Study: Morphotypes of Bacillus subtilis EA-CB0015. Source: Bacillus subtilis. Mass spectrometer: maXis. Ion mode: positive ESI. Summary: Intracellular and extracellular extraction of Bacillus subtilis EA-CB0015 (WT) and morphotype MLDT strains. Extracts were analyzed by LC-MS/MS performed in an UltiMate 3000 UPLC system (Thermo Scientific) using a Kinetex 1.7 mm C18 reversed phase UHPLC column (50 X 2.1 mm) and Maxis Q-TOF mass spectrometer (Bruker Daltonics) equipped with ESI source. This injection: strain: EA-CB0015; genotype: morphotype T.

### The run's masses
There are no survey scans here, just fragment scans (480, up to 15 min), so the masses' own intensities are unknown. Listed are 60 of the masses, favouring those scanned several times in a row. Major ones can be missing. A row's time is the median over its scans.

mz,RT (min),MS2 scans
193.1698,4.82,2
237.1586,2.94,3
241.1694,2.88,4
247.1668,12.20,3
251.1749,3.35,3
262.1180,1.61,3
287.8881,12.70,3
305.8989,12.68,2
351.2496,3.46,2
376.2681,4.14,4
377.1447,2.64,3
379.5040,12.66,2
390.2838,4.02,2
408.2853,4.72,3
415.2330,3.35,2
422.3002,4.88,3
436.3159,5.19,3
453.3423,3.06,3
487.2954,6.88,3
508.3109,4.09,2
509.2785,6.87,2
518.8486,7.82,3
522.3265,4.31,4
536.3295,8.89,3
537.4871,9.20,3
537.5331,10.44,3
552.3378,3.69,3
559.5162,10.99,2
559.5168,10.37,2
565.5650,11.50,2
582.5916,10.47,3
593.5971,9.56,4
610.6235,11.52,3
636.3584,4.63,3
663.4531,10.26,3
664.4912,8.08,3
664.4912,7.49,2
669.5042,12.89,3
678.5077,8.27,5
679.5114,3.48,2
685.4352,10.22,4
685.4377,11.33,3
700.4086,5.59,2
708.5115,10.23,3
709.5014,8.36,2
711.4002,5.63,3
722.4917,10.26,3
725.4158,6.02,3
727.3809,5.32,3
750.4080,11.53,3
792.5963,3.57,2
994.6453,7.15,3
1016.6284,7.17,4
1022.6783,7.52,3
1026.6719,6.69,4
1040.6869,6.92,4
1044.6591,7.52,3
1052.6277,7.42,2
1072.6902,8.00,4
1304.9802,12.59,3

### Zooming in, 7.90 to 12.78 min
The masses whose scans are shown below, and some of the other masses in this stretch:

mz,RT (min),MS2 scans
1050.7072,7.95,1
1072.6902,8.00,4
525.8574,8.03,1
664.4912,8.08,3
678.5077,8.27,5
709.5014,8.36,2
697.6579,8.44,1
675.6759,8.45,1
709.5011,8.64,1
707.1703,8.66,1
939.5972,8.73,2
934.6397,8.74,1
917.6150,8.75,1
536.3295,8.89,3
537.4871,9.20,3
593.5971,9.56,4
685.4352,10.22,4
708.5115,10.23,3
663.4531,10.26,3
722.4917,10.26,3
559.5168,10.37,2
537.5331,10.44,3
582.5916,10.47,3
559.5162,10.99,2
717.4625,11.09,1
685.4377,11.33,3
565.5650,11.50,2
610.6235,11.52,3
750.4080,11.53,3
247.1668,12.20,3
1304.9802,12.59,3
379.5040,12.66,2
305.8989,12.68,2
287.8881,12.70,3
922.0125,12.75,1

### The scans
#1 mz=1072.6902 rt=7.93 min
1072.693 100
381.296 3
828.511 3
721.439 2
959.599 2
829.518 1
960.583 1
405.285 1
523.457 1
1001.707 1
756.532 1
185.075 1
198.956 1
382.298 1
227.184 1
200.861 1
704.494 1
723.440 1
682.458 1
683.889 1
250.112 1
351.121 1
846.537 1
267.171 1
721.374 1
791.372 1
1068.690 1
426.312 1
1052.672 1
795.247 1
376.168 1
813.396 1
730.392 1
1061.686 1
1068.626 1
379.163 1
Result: C54H95N7NaO13+; most likely C54H95N7O13 as [M+Na]+. No structure assigned. A better scan would help confirm this. Estimated probability 0.74.
Annotated peaks: 227.184: C9H24N4NaO+; 250.112: C5H17N5NaO5+; 1072.693: C54H95N7NaO13+ precursor

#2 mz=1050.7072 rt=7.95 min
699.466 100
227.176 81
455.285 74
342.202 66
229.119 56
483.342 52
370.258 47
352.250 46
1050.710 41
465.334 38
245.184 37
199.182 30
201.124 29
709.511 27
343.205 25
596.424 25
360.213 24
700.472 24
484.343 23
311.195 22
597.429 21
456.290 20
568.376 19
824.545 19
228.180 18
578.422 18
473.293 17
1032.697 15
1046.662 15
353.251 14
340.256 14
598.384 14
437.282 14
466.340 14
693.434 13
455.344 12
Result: Comes out with scan 1, and the two masses fit one molecule, C54H95N7O13, as [M+Na]+ there and [M+H]+ here. [M+H]+ of C54H95N7O13; probably Surfactin D, CC(C)CCCCCCCCCCC1CC(=O)NC(CCC(=O)O)C(=O)NC(CC(C)C)C(=O)NC(CC(C)C)C(=O)NC(C(C)C)C(=O)NC(CC(=O)O)C(=O)NC(CC(C)C)C(=O)NC(CC(C)C)C(=O)O1 or a near isomer. Estimated probability 0.85. Class: Peptidomimetics. A better scan would help confirm this.
Chance of each structure for C54H95N7O13 [M+H]+: Surfactin D, CC(C)CCCCCCCCCCC1CC(=O)NC(CCC(=O)O)C(=O)NC(CC(C)C)C(=O)NC(CC(C)C)C(=O)NC(C(C)C)C(=O)NC(CC(=O)O)C(=O)NC(CC(C)C)C(=O)NC(CC(C)C)C(=O)O1, p=4%; CCCCCCCCCCCCCC1CC(=O)NC(CCC(=O)O)C(=O)NC(CC(C)C)C(=O)NC(CC(C)C)C(=O)NC(C(C)C)C(=O)NC(CC(=O)O)C(=O)NC(CC(C)C)C(=O)NC(CC(C)C)C(=O)O1 (in silico), p=4%; CCCC1NC(=O)C(CCC(=O)O)NC(=O)CC(CCCCCCCCCCCC(C)C)OC(=O)C(C(C)C)NC(=O)C(CC(C)C)NC(=O)C(CC(=O)O)NC(=O)C(CC(C)C)NC(=O)C(CC(C)C)NC1=O, p=3%; other, p=89%
Annotated peaks: 199.182: C11H23N2O+; 201.124: C9H17N2O3+; 227.176: C12H23N2O2+; 340.256: C13H34N5O5+; 1032.697: C54H94N7O12+ (loss of H2O); 1050.710: C54H96N7O13+ precursor

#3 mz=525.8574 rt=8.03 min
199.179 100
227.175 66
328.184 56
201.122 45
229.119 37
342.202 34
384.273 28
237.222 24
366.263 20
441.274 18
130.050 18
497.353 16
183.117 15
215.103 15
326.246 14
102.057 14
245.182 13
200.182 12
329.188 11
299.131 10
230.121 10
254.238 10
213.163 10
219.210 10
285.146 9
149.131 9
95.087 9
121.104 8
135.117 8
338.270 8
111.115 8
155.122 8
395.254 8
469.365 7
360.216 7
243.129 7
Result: Fragments with one fitting formula: 130.050 C5H8NO3+, 95.087 C7H11+.

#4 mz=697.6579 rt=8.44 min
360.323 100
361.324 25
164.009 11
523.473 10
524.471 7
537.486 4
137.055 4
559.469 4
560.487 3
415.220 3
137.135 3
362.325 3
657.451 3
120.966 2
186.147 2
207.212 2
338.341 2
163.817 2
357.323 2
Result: Ion formula C44H86N2NaO2+; adduct and structure open. This ion alone may not settle the call. Estimated probability 0.93.
Annotated peaks: 360.323: C22H43NNaO+

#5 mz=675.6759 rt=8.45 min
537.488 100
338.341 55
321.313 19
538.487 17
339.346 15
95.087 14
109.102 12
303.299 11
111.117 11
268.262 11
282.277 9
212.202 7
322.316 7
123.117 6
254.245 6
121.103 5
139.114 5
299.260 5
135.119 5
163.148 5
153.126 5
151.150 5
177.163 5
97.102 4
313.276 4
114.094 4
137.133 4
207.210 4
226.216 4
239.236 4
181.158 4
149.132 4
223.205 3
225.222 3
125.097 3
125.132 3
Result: Ion formula C44H87N2O2+; adduct and structure open. Much of the strong signal is not assigned to this ion.

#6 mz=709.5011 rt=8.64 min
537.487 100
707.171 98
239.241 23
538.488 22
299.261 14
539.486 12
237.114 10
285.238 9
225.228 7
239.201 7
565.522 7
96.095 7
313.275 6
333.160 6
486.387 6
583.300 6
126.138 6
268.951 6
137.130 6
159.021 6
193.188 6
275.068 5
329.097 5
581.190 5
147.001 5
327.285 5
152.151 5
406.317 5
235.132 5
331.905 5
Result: C37H74O10P+; most likely C37H73O10P as [M+H]+. No structure assigned.

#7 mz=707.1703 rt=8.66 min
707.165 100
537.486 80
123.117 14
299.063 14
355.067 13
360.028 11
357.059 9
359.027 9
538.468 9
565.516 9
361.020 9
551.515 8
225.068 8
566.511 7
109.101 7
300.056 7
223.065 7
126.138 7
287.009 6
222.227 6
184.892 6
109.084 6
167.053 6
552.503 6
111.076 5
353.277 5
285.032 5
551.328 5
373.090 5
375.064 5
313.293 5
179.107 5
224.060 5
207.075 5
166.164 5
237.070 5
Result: Reads as siloxane background ion. A better scan would help confirm this. Estimated probability 0.93.

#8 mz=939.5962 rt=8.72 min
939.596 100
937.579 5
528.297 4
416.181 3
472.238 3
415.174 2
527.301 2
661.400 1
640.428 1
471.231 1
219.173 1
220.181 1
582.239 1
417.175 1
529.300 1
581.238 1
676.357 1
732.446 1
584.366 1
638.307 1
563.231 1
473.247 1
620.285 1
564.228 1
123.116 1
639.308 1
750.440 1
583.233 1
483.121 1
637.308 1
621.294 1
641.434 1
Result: Ion formula probably C56H84NaO10+. Estimated probability 0.57.
Chance of each structure for C56H84O10 [M+Na]+: CC(C)(C)c1cc(CCC(=O)OCC(CO)(COC(=O)CCc2cc(C(C)(C)C)c(O)c(C(C)(C)C)c2)COC(=O)CCc2cc(C(C)(C)C)c(O)c(C(C)(C)C)c2)cc(C(C)(C)C)c1O, p=38%; other, p=62%
Annotated peaks: 583.233: C33H36NaO8+; 637.308: C36H45O10+; 661.400: C37H57O10+; 939.596: C56H84NaO10+ precursor

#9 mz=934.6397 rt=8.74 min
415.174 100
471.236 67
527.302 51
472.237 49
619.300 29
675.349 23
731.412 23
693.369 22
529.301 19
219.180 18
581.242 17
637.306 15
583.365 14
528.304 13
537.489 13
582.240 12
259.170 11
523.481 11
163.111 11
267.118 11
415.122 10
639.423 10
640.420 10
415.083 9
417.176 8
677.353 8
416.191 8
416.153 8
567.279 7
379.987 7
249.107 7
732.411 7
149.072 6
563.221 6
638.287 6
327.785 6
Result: Ion formula probably C56H88NO10+. Estimated probability 0.88.
Annotated peaks: 163.111: C11H15O+; 259.170: C17H23O2+; 267.118: C21H15+; 415.083: C24H15O7+; 416.191: C19H30NO9+; 472.237: C26H34NO7+; 527.302: C31H43O7+; 537.489: C34H65O4+; 581.242: C32H37O10+; 582.240: C31H36NO10+; 583.365: C35H51O7+; 637.306: C36H45O10+; 639.423: C39H59O7+; 640.420: C38H58NO7+; 693.369: C40H53O10+

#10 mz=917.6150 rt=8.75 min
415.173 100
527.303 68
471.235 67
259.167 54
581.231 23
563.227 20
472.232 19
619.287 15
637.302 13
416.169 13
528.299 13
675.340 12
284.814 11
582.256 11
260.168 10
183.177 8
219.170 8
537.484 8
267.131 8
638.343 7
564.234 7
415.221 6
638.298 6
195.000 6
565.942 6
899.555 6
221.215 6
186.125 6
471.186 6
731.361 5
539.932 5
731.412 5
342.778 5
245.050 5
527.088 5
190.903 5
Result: [M+H]+ of C56H84O10; best candidate, uncertain: CC(C)(C)c1cc(CCC(=O)OCC(CO)(COC(=O)CCc2cc(C(C)(C)C)c(O)c(C(C)(C)C)c2)COC(=O)CCc2cc(C(C)(C)C)c(O)c(C(C)(C)C)c2)cc(C(C)(C)C)c1O. Estimated probability 0.68.
Chance of each structure for C56H84O10 [M+H]+: CC(C)(C)c1cc(CCC(=O)OCC(CO)(COC(=O)CCc2cc(C(C)(C)C)c(O)c(C(C)(C)C)c2)COC(=O)CCc2cc(C(C)(C)C)c(O)c(C(C)(C)C)c2)cc(C(C)(C)C)c1O, p=68%; other, p=32%
Annotated peaks: 245.050: C6H13O10+; 527.303: C31H43O7+; 563.227: C32H35O9+; 619.287: C36H43O9+; 637.302: C36H45O10+; 731.412: C44H59O9+ (loss of C12H26O)

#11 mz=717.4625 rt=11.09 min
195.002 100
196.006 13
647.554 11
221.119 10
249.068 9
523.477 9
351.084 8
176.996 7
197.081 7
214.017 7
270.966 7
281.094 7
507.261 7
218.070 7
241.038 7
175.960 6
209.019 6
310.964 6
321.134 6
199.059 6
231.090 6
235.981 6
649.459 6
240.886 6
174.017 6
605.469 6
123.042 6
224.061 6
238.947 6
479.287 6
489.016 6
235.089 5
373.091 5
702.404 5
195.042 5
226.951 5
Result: Ion formula probably C36H71NaO10P+. Estimated probability 0.58.
Annotated peaks: 123.042: C5H8NaO2+; 195.002: C3H9NaO6P+; 209.019: C4H11NaO6P+; 221.119: C13H17O3+; 523.477: C33H63O4+ (loss of C3H8NaO6P)

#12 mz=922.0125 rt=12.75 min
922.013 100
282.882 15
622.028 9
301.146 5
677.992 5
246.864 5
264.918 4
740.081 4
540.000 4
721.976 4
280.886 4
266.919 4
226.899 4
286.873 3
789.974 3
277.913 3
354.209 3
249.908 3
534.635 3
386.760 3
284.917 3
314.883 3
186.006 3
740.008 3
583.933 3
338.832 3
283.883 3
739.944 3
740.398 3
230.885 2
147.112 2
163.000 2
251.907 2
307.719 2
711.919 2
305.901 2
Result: Neutral losses: C5H8O4 to 789.974. Fragments with one fitting formula: 147.112 C6H15N2O2+.

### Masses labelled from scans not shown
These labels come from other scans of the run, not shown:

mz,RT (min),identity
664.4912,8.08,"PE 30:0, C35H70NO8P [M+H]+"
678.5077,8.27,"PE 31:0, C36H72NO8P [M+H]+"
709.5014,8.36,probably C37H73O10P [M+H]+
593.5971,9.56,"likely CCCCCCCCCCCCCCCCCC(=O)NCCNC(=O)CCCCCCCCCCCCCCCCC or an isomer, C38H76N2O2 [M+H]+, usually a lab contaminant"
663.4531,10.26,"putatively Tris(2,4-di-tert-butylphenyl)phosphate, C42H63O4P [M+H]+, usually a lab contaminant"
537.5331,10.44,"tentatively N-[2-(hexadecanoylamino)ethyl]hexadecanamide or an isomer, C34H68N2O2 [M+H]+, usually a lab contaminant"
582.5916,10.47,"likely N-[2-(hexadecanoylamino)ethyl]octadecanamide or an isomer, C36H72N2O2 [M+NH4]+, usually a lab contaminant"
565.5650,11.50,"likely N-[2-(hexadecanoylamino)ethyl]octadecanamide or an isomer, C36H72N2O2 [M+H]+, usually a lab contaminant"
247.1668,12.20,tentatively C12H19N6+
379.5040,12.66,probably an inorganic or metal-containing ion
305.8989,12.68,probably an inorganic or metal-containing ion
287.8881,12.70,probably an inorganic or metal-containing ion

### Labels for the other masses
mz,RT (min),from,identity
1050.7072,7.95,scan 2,"likely Surfactin D or an isomer, C54H95N7O13 [M+H]+"
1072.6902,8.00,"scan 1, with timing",probably [M+Na]+ of the molecule that gives 1050.7072 (likely Surfactin D or an isomer)
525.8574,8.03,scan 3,unknown
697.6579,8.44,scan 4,probably C44H86N2NaO2+
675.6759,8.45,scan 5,probably C44H87N2O2+ (the spectrum may be mixed)
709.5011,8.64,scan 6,probably C37H73O10P [M+H]+
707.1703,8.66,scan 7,probably a siloxane background ion
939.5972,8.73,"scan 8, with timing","probably [M+Na]+ of the molecule that gives 917.6150 (C56H84O10), usually a lab contaminant"
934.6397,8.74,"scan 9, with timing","probably [M+NH4]+ of the molecule that gives 917.6150 (C56H84O10), usually a lab contaminant"
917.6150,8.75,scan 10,"tentatively CC(C)(C)c1cc(CCC(=O)OCC(CO)(COC(=O)CCc2cc(C(C)(C)C)c(O)c(C(C)(C)C)c2)COC(=O)CCc2cc(C(C)(C)C)c(O)c(C(C)(C)C)c2)cc(C(C)(C)C)c1O, C56H84O10 [M+H]+, usually a lab contaminant"
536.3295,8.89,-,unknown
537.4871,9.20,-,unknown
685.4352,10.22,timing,"probably [M+Na]+ of the molecule that gives 663.4531 (putatively Tris(2,4-di-tert-butylphenyl)phosphate), usually a lab contaminant"
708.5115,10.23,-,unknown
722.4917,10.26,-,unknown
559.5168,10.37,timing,"probably [M+Na]+ of the molecule that gives 537.5331 (tentatively N-[2-(hexadecanoylamino)ethyl]hexadecanamide or an isomer), usually a lab contaminant"
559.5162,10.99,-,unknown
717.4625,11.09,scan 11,tentatively C36H71NaO10P+
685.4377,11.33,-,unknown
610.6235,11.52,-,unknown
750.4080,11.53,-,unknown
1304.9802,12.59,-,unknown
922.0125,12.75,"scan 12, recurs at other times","unknown (perhaps background, or a peak's tail)"

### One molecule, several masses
- At 7.95 min, 2 masses probably come from one molecule, likely Surfactin D or an isomer (C54H95N7O13): 1050.7072 [M+H]+ and 1072.6902 [M+Na]+.
- At 8.75 min, 3 masses probably come from one molecule, tentatively CC(C)(C)c1cc(CCC(=O)OCC(CO)(COC(=O)CCc2cc(C(C)(C)C)c(O)c(C(C)(C)C)c2)COC(=O)CCc2cc(C(C)(C)C)c(O)c(C(C)(C)C)c2)cc(C(C)(C)C)c1O (C56H84O10), usually a lab contaminant: 917.6150 [M+H]+, 939.5972 [M+Na]+ and 934.6397 [M+NH4]+.
- At 10.26 min, 2 masses probably come from one molecule, putatively Tris(2,4-di-tert-butylphenyl)phosphate (C42H63O4P), usually a lab contaminant: 663.4531 [M+H]+ and 685.4352 [M+Na]+.
- At 10.44 min, 2 masses probably come from one molecule, tentatively N-[2-(hexadecanoylamino)ethyl]hexadecanamide or an isomer (C34H68N2O2), usually a lab contaminant: 537.5331 [M+H]+ and 559.5168 [M+Na]+.